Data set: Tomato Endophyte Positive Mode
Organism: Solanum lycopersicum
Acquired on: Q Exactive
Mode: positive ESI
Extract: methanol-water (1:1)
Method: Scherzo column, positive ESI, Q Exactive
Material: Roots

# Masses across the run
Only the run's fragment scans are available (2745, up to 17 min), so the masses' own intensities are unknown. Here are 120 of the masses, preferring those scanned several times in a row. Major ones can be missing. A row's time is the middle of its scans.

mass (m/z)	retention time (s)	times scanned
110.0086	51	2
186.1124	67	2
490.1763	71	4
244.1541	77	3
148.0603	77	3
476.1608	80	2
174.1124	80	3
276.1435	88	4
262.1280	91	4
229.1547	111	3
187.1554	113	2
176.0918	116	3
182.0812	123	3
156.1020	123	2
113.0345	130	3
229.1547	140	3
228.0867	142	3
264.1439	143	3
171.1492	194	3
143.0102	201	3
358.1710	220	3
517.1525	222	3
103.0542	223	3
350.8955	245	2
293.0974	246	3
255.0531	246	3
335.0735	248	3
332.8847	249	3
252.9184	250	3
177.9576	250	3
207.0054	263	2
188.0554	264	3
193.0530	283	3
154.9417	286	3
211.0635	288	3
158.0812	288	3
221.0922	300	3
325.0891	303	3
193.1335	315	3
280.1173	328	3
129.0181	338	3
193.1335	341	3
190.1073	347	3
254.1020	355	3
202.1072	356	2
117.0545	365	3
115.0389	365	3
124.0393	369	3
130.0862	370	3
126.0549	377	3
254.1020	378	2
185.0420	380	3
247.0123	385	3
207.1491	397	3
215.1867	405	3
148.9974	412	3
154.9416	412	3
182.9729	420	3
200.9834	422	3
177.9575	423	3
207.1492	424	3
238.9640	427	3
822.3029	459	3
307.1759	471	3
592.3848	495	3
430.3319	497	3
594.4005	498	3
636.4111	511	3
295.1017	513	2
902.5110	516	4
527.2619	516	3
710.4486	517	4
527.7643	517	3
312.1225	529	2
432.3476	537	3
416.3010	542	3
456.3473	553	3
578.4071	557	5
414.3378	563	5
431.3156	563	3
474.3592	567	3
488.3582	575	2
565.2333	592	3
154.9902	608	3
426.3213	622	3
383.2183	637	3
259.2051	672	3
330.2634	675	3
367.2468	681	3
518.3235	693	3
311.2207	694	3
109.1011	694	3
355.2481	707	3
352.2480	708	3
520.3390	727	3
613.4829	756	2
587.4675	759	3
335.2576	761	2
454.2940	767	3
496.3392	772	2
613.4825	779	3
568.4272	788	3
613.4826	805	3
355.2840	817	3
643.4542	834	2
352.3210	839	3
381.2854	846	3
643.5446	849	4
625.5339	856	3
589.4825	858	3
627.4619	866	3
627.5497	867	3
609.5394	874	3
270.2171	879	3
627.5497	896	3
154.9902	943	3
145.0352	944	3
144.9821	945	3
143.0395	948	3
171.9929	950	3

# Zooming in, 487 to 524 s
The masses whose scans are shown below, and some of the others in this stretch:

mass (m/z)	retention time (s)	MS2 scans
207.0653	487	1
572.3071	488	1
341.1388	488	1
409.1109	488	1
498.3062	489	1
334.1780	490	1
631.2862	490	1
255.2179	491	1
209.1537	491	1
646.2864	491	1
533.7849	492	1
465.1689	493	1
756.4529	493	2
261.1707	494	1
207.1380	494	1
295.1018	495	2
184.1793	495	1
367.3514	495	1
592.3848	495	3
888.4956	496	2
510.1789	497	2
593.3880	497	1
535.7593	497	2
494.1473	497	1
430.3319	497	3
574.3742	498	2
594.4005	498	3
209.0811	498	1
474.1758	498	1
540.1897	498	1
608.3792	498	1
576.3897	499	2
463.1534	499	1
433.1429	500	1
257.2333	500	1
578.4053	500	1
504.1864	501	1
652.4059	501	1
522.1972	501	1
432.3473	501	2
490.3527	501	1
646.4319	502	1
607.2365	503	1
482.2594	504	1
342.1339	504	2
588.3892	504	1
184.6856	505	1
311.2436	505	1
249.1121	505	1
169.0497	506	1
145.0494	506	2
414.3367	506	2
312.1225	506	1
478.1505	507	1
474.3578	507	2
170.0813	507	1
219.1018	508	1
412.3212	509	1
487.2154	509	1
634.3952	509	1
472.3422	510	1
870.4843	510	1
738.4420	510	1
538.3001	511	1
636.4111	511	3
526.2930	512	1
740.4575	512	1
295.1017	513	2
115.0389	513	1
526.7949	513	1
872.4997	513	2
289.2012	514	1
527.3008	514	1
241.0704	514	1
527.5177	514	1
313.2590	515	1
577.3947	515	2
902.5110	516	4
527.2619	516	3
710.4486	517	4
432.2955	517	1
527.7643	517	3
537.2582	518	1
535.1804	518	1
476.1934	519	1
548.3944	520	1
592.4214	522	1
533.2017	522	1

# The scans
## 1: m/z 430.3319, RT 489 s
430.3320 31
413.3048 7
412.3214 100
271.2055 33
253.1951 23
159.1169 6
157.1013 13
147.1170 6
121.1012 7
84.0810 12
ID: Ion C27H44NO3+, likely [M+H]+ of C27H43NO3; structure open. Class: Steroids and steroid derivatives.
Peaks:
  430.3320 precursor
  413.3048 C27H41O3+ (NH3 lost)
  412.3214 C27H42NO2+ (H2O lost)
  271.2055 C19H27O+ (C8H17NO2 lost)
  253.1951 C19H25+ (C8H19NO3 lost)
  159.1169 C12H15+
  157.1013 C12H13+
  147.1170 C11H15+
  121.1012 C9H13+
  84.0810 C5H10N+

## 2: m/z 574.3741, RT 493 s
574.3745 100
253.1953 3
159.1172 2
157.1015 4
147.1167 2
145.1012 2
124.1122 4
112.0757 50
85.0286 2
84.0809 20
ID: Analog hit: gamma-Chaconine | CC1CCC2C(C)C3C(CC4C5CC=C6CC(OC7OC(CO)C(O)C(O)C7O)CCC6(C)C5CCC43C)N2C1 | [M+H]+ | delta +13.9793 | +O -H2. (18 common, 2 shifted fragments) That gives C33H51NO7 ([M+H]+). The scaffold is a hypothesis.
Peaks:
  574.3745 precursor
  159.1172 C12H15+
  157.1015 C12H13+
  147.1167 C11H15+
  145.1012 C11H13+
  112.0757 C6H10NO+
  85.0286 C4H5O2+
  84.0809 C5H10N+

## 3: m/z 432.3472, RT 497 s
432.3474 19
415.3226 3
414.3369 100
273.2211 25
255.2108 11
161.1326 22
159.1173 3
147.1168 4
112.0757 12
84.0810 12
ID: Ion C27H46NO3+, likely [M+H]+ of C27H45NO3; structure open. Class: Steroids and steroid derivatives.
Peaks:
  432.3474 precursor
  414.3369 C27H44NO2+ (H2O lost)
  273.2211 C19H29O+ (C8H17NO2 lost)
  255.2108 C19H27+ (C8H19NO3 lost)
  161.1326 C12H17+
  112.0757 C6H10NO+
  84.0810 C5H10N+
Chance of each structure for C27H45NO3 [M+H]+:
  CC1CNC2(OC3CC4C5CCC6CC(O)CCC6(C)C5CCC4(C)C3C2C)C(O)C1: 10%
  something else: 90%

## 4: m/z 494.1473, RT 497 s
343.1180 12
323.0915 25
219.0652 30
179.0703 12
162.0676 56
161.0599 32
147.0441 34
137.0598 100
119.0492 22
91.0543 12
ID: Best ion formula, uncertain: C23H28NO9S+.
Peaks:
  343.1180 C19H19O6+ (C4H9NO3S lost)
  323.0915 C19H15O5+
  219.0652 C12H11O4+
  179.0703 C10H11O3+
  162.0676 C10H10O2+•
  161.0599 C10H9O2+
  147.0441 C9H7O2+
  137.0598 C8H9O2+
  119.0492 C8H7O+
  91.0543 C7H7+

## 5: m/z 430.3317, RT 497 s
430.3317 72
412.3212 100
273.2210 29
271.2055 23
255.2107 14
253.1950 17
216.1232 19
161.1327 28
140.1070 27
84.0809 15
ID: Composition C27H44NO3+; not identified further. Class: Steroids and steroid derivatives.
Peaks:
  430.3317 precursor
  412.3212 C27H42NO2+ (H2O lost)
  273.2210 C19H29O+ (C8H15NO2 lost)
  271.2055 C19H27O+ (C8H17NO2 lost)
  255.2107 C19H27+ (C8H17NO3 lost)
  253.1950 C19H25+ (C8H19NO3 lost)
  161.1327 C12H17+
  140.1070 C8H14NO+
  84.0809 C5H10N+

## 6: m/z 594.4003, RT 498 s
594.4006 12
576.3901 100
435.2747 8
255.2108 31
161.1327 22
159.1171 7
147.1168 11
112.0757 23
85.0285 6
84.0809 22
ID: Ion C33H56NO8+, likely [M+H]+ of C33H55NO8; structure open. Class: Steroids and steroid derivatives.
Peaks:
  594.4006 precursor
  576.3901 C33H54NO7+ (H2O lost)
  435.2747 C25H39O6+ (C8H17NO2 lost)
  255.2108 C19H27+
  161.1327 C12H17+
  159.1171 C12H15+
  147.1168 C11H15+
  112.0757 C6H10NO+
  85.0285 C4H5O2+
  84.0809 C5H10N+
Chance of each structure for C33H55NO8 [M+H]+:
  CC1CNC2(OC3CC4C5CCC6CC(OC7OC(CO)C(O)C(O)C7O)CCC6(C)C5CCC4(C)C3C2C)C(O)C1 (in silico): 12%
  something else: 88%

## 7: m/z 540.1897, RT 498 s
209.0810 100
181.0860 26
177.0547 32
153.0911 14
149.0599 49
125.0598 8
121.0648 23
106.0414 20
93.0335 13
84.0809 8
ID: Best ion formula, uncertain: C26H30N5O6S+. Another ion of the same compound would help confirm this.
Peaks:
  209.0810 C11H13O4+
  181.0860 C10H13O3+
  177.0547 C10H9O3+
  153.0911 C9H13O2+
  149.0599 C9H9O2+
  125.0598 C7H9O2+
  121.0648 C8H9O+
  106.0414 C7H6O+•
  93.0335 C6H5O+
  84.0809 C5H10N+

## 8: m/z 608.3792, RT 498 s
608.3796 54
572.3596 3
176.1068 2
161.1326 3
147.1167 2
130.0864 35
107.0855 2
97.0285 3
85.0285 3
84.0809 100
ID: Composition C33H54NO9+; not identified further. This scan alone may not settle the call.
Peaks:
  608.3796 precursor
  130.0864 C6H12NO2+
  84.0809 C5H10N+

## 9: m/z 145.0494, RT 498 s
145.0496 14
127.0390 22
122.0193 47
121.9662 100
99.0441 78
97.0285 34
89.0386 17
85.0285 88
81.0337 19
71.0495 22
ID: Composition C6H9O4+; not identified further. Possibly formed in the source.
Peaks:
  145.0496 precursor
  127.0390 C6H7O3+ (H2O lost)
  99.0441 C5H7O2+ (CH2O2 lost)
  97.0285 C5H5O2+ (CH4O2 lost)
  85.0285 C4H5O2+ (C2H4O2 lost)
  81.0337 C5H5O+ (CH2O2 + H2O lost)
  71.0495 C4H7O+ (C2H2O3 lost)

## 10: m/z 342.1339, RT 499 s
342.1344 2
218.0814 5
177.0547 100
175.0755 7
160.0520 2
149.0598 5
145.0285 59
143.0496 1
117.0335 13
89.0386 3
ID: Composition C19H20NO5+; not identified further.
Peaks:
  342.1344 precursor
  218.0814 C12H12NO3+ (C7H8O2 lost)
  177.0547 C10H9O3+ (C9H11NO2 lost)
  175.0755 C11H11O2+ (C8H9NO3 lost)
  149.0598 C9H9O2+ (C10H11NO3 lost)
  145.0285 C9H5O2+ (C10H15NO3 lost)
  117.0335 C8H5O+

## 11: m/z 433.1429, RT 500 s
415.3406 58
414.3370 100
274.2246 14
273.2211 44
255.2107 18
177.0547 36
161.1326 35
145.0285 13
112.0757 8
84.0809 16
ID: Low-mass fragments fit 161.1326 C12H17+, 112.0757 C6H10NO+, 84.0809 C5H10N+.

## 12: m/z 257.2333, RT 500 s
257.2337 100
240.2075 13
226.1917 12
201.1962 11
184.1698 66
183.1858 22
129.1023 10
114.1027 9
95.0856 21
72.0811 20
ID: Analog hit: a known compound | CCCCCCC(=O)NCCCCN=C(N)N | [M+H]+ | delta +14.0157 | +CH2. 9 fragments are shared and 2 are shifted. Likely C13H28N4O, observed as [M+H]+. Reads as one more CH2 (methylated form or homolog). The formula is firmer than the structure.
Peaks:
  257.2337 precursor
  240.2075 C13H26N3O+ (NH3 lost)
  226.1917 C12H24N3O+ (CH5N lost)
  201.1962 C11H25N2O+ (C2H4N2 lost)
  184.1698 C11H22NO+ (C2H7N3 lost)
  183.1858 C11H23N2+ (C2H6N2O lost)
  129.1023 C6H13N2O+ (C7H16N2 lost)
  114.1027 C5H12N3+ (C8H17NO lost)
  95.0856 C7H11+ (C6H18N4O lost)
  72.0811 C4H10N+ (C9H19N3O lost)

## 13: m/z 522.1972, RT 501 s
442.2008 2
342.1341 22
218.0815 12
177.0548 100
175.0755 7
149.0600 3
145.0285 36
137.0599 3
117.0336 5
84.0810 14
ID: Ion C25H32NO11+, likely [M+H]+ of C25H31NO11; structure open.
Peaks:
  342.1341 C19H20NO5+ (C6H12O6 lost)
  218.0815 C12H12NO3+
  177.0548 C10H9O3+
  175.0755 C11H11O2+
  145.0285 C9H5O2+
  117.0336 C8H5O+
  84.0810 C5H10N+
Chance of each structure for C25H31NO11 [M+H]+:
  COc1cc(C=CC(=O)NCC(OC2OC(CO)C(O)C(O)C2O)c2ccc(O)c(OC)c2)ccc1O (in silico): 12%
  something else: 88%

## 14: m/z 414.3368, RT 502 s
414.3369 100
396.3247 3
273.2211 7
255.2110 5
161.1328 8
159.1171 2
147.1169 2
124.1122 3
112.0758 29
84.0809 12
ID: Composition C27H44NO2+; not identified further.
Peaks:
  414.3369 precursor
  396.3247 C27H42NO+ (H2O lost)
  273.2211 C19H29O+ (C8H15NO lost)
  255.2110 C19H27+ (C8H17NO2 lost)
  161.1328 C12H17+
  159.1171 C12H15+
  147.1169 C11H15+
  124.1122 C8H14N+
  112.0758 C6H10NO+
  84.0809 C5H10N+

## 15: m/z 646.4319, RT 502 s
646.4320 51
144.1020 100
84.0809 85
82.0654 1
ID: Best ion formula, uncertain: C37H60NO8+. Another ion of the same compound would help confirm this.
Peaks:
  646.4320 precursor
  144.1020 C7H14NO2+
  84.0809 C5H10N+

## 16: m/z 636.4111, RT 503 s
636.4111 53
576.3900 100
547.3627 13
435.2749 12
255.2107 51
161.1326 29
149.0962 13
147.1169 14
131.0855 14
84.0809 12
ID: Ion C35H58NO9+, likely [M+H]+ of C35H57NO9; structure open. Class: Steroids and steroid derivatives.
Peaks:
  636.4111 precursor
  576.3900 C33H54NO7+ (C2H4O2 lost)
  547.3627 C32H51O7+ (C3H7NO2 lost)
  435.2749 C25H39O6+
  255.2107 C19H27+
  161.1326 C12H17+
  149.0962 C10H13O+
  147.1169 C11H15+
  131.0855 C10H11+
  84.0809 C5H10N+
Chance of each structure for C35H57NO9 [M+H]+:
  CC(=O)OC1CC(C)CNC12OC1CC3C4CCC5CC(OC6OC(CO)C(O)C(O)C6O)CCC5(C)C4CCC3(C)C1C2C (in silico): 18%
  something else: 82%

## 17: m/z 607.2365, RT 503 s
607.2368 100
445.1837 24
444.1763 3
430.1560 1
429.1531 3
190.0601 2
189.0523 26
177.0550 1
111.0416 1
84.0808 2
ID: Ion C28H40NaO13+, likely [M+Na]+ of C28H40O13; structure open. Class: Lignan glycosides.
Peaks:
  607.2368 precursor
  445.1837 C22H30NaO8+ (C6H10O5 lost)
  444.1763 C22H29NaO8+•
  429.1531 C21H26NaO8+ (C7H14O5 lost)
  189.0523 C9H10NaO3+
Chance of each structure for C28H40O13 [M+Na]+:
  COc1cc(CC(CO)C(CO)Cc2cc(OC)c(OC3OC(CO)C(O)C(O)C3O)c(OC)c2)cc(OC)c1O: 45%
  COCC(Cc1cc(OC)c(O)c(OC)c1)C(COC1OC(CO)C(O)C(O)C1O)Cc1cc(O)c(O)c(OC)c1: 4%
  COc1cc(CC(CO)C(COC2OC(CO)C(O)C(O)C2O)Cc2cc(OC)c(O)c(OC)c2)cc(OC)c1O: 3%
  something else: 48%

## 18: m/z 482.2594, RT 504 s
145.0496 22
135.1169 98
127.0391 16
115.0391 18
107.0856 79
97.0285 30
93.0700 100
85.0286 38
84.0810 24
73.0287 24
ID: Composition C21H40NO11+; not identified further. Class: Prenol lipids.
Peaks:
  145.0496 C6H9O4+
  135.1169 C10H15+
  127.0391 C6H7O3+
  115.0391 C5H7O3+
  107.0856 C8H11+
  97.0285 C5H5O2+
  93.0700 C7H9+
  85.0286 C4H5O2+
  73.0287 C3H5O2+

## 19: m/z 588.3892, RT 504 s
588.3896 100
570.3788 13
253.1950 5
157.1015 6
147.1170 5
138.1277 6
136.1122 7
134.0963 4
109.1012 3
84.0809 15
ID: Ion C34H54NO7+, likely [M+H]+ of C34H53NO7; structure open.
Peaks:
  588.3896 precursor
  570.3788 C34H52NO6+ (H2O lost)
  253.1950 C19H25+
  157.1015 C12H13+
  147.1170 C11H15+
  138.1277 C9H16N+
  136.1122 C9H14N+
  134.0963 C9H12N+
  109.1012 C8H13+
  84.0809 C5H10N+

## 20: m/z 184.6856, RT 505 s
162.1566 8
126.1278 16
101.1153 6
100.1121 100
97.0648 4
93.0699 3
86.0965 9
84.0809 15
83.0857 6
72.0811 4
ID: Unassigned.

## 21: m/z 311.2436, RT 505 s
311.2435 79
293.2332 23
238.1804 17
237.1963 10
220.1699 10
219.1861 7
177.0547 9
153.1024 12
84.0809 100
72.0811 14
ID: Ion C16H31N4O2+, likely [M+H]+ of C16H30N4O2; structure open.
Peaks:
  311.2435 precursor
  293.2332 C16H29N4O+ (H2O lost)
  238.1804 C14H24NO2+ (C2H7N3 lost)
  237.1963 C14H25N2O+ (C2H6N2O lost)
  220.1699 C14H22NO+ (C2H9N3O lost)
  219.1861 C14H23N2+ (C2H8N2O2 lost)
  153.1024 C8H13N2O+ (C8H18N2O lost)
  84.0809 C5H10N+
  72.0811 C4H10N+

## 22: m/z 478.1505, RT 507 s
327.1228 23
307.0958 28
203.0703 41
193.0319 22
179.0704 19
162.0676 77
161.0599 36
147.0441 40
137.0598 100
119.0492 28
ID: Probably not a sample metabolite as such: calcium adduct ion, CaC17H32N3O8S+.

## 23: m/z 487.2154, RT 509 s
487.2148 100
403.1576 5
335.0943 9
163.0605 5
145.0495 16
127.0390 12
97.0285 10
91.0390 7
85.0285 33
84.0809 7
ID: Low-mass fragments fit 127.0390 C6H7O3+, 97.0285 C5H5O2+, 91.0390 C3H7O3+, 85.0285 C4H5O2+, 84.0809 C5H10N+.

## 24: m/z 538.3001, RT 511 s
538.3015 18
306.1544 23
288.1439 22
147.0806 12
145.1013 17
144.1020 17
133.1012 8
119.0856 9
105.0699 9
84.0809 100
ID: Best ion formula, uncertain: C28H44NO9+.
Peaks:
  538.3015 precursor
  306.1544 C13H24NO7+
  288.1439 C13H22NO6+
  147.0806 C10H11O+
  145.1013 C11H13+
  144.1020 C7H14NO2+
  133.1012 C10H13+
  119.0856 C9H11+
  105.0699 C8H9+
  84.0809 C5H10N+

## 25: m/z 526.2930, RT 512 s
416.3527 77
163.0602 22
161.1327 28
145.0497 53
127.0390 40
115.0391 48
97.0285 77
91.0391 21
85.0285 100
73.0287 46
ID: Low-mass fragments fit 161.1327 C12H17+, 127.0390 C6H7O3+, 115.0391 C5H7O3+, 97.0285 C5H5O2+, 91.0391 C3H7O3+, 85.0285 C4H5O2+, 73.0287 C3H5O2+.

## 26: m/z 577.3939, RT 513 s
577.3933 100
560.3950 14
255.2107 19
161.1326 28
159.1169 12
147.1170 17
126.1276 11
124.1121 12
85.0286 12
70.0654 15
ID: Ion C33H54NO7+, likely [M+H]+ of C33H53NO7; structure open. Class: Steroids and steroid derivatives. The selected precursor is its M+1 isotope peak.

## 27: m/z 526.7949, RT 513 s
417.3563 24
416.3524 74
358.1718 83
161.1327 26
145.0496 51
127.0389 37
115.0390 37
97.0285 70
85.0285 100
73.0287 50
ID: Low-mass fragments fit 161.1327 C12H17+, 115.0390 C5H7O3+, 97.0285 C5H5O2+, 85.0285 C4H5O2+, 73.0287 C3H5O2+.

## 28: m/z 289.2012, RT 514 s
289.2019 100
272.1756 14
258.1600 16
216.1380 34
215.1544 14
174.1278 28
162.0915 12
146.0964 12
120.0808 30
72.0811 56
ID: Precursor loses NH3 to 272.1756, CH5N to 258.1600. Candidate ion formulas, none certain: C16H25N4O+ 0.68. If right, neutral C16H24N4O, [M+H]+. Under C16H25N4O+: fragment formulas: 272.1756 C16H22N3O+, 258.1600 C15H20N3O+, 216.1380 C14H18NO+, 215.1544 C14H19N2+, 174.1278 C12H16N+, 162.0915 C10H12NO+, 146.0964 C10H12N+, 120.0808 C8H10N+, 72.0811 C4H10N+.

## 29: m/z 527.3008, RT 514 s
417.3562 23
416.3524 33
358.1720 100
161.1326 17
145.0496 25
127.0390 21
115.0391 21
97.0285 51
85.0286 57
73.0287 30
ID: Low-mass fragments fit 161.1326 C12H17+, 127.0390 C6H7O3+, 115.0391 C5H7O3+, 97.0285 C5H5O2+, 85.0286 C4H5O2+, 73.0287 C3H5O2+.

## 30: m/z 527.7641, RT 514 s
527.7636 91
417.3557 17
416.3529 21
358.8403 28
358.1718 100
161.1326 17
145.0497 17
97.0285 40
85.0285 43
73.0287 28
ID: Low-mass fragments fit 161.1326 C12H17+, 97.0285 C5H5O2+, 85.0285 C4H5O2+, 73.0287 C3H5O2+.

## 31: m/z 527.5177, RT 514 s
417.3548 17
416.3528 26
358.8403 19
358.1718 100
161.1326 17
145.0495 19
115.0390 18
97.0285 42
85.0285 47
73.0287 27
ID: Low-mass fragments fit 161.1326 C12H17+, 115.0390 C5H7O3+, 97.0285 C5H5O2+, 85.0285 C4H5O2+, 73.0287 C3H5O2+.

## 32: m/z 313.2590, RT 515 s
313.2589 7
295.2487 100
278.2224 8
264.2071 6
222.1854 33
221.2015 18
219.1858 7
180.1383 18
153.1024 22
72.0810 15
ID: Best formula C16H32N4O2 as [M+H]+; not identified further.
Peaks:
  313.2589 precursor
  295.2487 C16H31N4O+ (H2O lost)
  278.2224 C16H28N3O+ (H2O + NH3 lost)
  264.2071 C15H26N3O+
  222.1854 C14H24NO+ (C2H9N3O lost)
  221.2015 C14H25N2+ (C2H8N2O2 lost)
  219.1858 C14H23N2+
  180.1383 C11H18NO+ (C5H15N3O lost)
  153.1024 C8H13N2O+ (C8H20N2O lost)
  72.0810 C4H10N+

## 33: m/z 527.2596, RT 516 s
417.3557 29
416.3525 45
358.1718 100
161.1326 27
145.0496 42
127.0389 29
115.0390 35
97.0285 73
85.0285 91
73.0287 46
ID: Low-mass fragments fit 161.1326 C12H17+, 115.0390 C5H7O3+, 97.0285 C5H5O2+, 85.0285 C4H5O2+, 73.0287 C3H5O2+. Candidate ion formulas, none certain: C25H39N2O10+ 0.11.

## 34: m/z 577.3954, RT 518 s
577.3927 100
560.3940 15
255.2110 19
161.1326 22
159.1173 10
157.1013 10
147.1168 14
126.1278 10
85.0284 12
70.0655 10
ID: Ion C33H54NO7+, likely [M+H]+ of C33H53NO7; structure open. The selected precursor is its M+1 isotope peak.

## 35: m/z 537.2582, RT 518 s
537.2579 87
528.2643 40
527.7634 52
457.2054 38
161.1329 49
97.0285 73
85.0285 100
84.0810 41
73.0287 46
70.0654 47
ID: Low-mass fragments fit 161.1329 C12H17+, 97.0285 C5H5O2+, 85.0285 C4H5O2+, 84.0810 C5H10N+, 73.0287 C3H5O2+, 70.0654 C4H8N+.

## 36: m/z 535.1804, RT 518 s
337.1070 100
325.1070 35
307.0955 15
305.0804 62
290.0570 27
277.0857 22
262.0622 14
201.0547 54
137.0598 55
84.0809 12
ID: Low-mass fragments fit 84.0809 C5H10N+.

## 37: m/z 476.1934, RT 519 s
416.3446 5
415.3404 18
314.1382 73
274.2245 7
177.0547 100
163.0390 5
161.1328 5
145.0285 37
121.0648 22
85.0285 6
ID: Ion C24H30NO9+, likely [M+H]+ of C24H29NO9; structure open. This scan alone may not settle the call.
Peaks:
  314.1382 C18H20NO4+ (C6H10O5 lost)
  177.0547 C10H9O3+
  163.0390 C9H7O3+
  161.1328 C12H17+
  145.0285 C9H5O2+
  121.0648 C8H9O+
  85.0285 C4H5O2+
Chance of each structure for C24H29NO9 [M+H]+:
  COc1cc(C=CC(=O)NCCc2ccc(O)cc2)ccc1OC1OC(CO)C(O)C(O)C1O: 34%
  N-feruloyl tyramine-4-O-glucoside, COc1cc(C=CC(=O)NCCc2ccc(OC3OC(CO)C(O)C(O)C3O)cc2)ccc1O: 21%
  something else: 45%

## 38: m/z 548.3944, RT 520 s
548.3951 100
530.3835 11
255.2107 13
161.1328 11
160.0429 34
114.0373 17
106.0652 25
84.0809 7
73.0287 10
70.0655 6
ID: Ion C32H54NO6+, likely [M+H]+ of C32H53NO6; structure open. Class: Steroids and steroid derivatives. This scan alone may not settle the call.
Peaks:
  548.3951 precursor
  530.3835 C32H52NO5+ (H2O lost)
  255.2107 C19H27+
  161.1328 C12H17+
  106.0652 C7H8N+
  84.0809 C5H10N+
  73.0287 C3H5O2+
  70.0655 C4H8N+
Chance of each structure for C32H53NO6 [M+H]+:
  CC1CCC2(NC1)OC1CC3C4CCC5CC(OC6OCC(O)C(O)C6O)CCC5(C)C4CCC3(C)C1C2C (in silico): 14%
  something else: 86%

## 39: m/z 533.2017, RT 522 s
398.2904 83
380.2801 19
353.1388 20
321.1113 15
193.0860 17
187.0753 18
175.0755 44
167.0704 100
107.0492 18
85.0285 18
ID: Composition C27H33O11+; not identified further.
Peaks:
  353.1388 C21H21O5+ (C6H12O6 lost)
  321.1113 C20H17O4+
  193.0860 C11H13O3+
  187.0753 C12H11O2+
  175.0755 C11H11O2+
  167.0704 C9H11O3+
  107.0492 C7H7O+
  85.0285 C4H5O2+

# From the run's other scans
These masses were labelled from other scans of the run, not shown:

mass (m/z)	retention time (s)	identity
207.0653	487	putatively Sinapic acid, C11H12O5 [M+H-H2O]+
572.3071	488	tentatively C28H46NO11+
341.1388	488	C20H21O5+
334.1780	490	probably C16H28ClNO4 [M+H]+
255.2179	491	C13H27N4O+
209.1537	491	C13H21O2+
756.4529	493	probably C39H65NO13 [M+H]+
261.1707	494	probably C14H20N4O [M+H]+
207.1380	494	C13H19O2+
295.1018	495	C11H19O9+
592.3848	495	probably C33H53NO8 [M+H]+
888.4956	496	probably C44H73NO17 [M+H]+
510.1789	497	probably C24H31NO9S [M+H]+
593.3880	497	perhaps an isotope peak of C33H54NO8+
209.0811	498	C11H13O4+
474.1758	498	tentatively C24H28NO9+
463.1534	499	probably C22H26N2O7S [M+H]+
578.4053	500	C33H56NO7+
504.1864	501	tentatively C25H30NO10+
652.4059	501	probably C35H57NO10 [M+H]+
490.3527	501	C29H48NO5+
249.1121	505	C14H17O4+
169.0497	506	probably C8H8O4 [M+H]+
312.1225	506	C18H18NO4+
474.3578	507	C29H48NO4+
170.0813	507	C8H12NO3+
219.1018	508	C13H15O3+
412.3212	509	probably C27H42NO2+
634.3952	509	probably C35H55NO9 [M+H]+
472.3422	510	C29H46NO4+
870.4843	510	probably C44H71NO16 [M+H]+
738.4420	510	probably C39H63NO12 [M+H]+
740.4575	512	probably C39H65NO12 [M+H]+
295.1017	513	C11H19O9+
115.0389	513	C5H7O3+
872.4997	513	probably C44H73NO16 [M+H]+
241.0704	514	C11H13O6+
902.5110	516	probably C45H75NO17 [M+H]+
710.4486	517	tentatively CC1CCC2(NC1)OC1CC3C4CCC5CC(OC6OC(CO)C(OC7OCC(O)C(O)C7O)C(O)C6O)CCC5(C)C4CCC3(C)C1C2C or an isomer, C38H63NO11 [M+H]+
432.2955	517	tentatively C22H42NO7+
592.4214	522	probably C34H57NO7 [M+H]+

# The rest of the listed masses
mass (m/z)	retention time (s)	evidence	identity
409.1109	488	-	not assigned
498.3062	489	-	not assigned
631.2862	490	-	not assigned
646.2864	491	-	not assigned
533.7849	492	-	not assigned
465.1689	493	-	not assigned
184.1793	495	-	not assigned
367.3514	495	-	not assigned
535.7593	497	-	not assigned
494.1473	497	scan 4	tentatively C23H28NO9S+
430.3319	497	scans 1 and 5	probably C27H43NO3 [M+H]+
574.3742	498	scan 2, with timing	probably [M+H-H2O]+ of the molecule that gives 592.3848 (C33H53NO8)
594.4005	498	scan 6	probably C33H55NO8 [M+H]+
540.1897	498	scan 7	tentatively C26H30N5O6S+
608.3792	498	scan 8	probably C33H54NO9+
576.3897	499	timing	probably [M+H-H2O]+ of the molecule that gives 594.4005 (C33H55NO8)
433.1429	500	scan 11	not assigned
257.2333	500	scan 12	probably C13H28N4O [M+H]+
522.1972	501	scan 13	probably C25H31NO11 [M+H]+
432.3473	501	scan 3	probably C27H45NO3 [M+H]+
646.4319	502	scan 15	tentatively C37H60NO8+
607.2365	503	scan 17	probably C28H40O13 [M+Na]+
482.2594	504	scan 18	C21H40NO11+
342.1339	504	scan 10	C19H20NO5+
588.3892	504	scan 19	probably C34H53NO7 [M+H]+
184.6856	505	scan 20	not assigned
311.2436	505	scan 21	probably C16H30N4O2 [M+H]+
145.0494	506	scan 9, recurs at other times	C6H9O4+ (perhaps background, or a peak's tail)
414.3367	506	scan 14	C27H44NO2+
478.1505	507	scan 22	probably a calcium adduct ion
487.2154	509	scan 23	not assigned
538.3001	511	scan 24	tentatively C28H44NO9+
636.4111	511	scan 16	probably C35H57NO9 [M+H]+
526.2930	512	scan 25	not assigned
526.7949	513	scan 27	not assigned
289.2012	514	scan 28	not assigned
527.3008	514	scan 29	not assigned
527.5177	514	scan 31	not assigned
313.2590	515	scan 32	probably C16H32N4O2 [M+H]+
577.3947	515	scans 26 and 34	perhaps an isotope peak of C33H54NO7+
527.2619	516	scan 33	not assigned
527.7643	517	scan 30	not assigned
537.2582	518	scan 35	not assigned
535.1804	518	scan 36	not assigned
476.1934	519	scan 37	probably C24H29NO9 [M+H]+
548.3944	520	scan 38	probably C32H53NO6 [M+H]+
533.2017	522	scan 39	C27H33O11+

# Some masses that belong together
- At 495 s, 2 masses probably come from one molecule, C33H53NO8: 592.3848 [M+H]+ and 574.3742 [M+H-H2O]+.
- At 498 s, 2 masses probably come from one molecule, C33H55NO8: 594.4005 [M+H]+ and 576.3897 [M+H-H2O]+.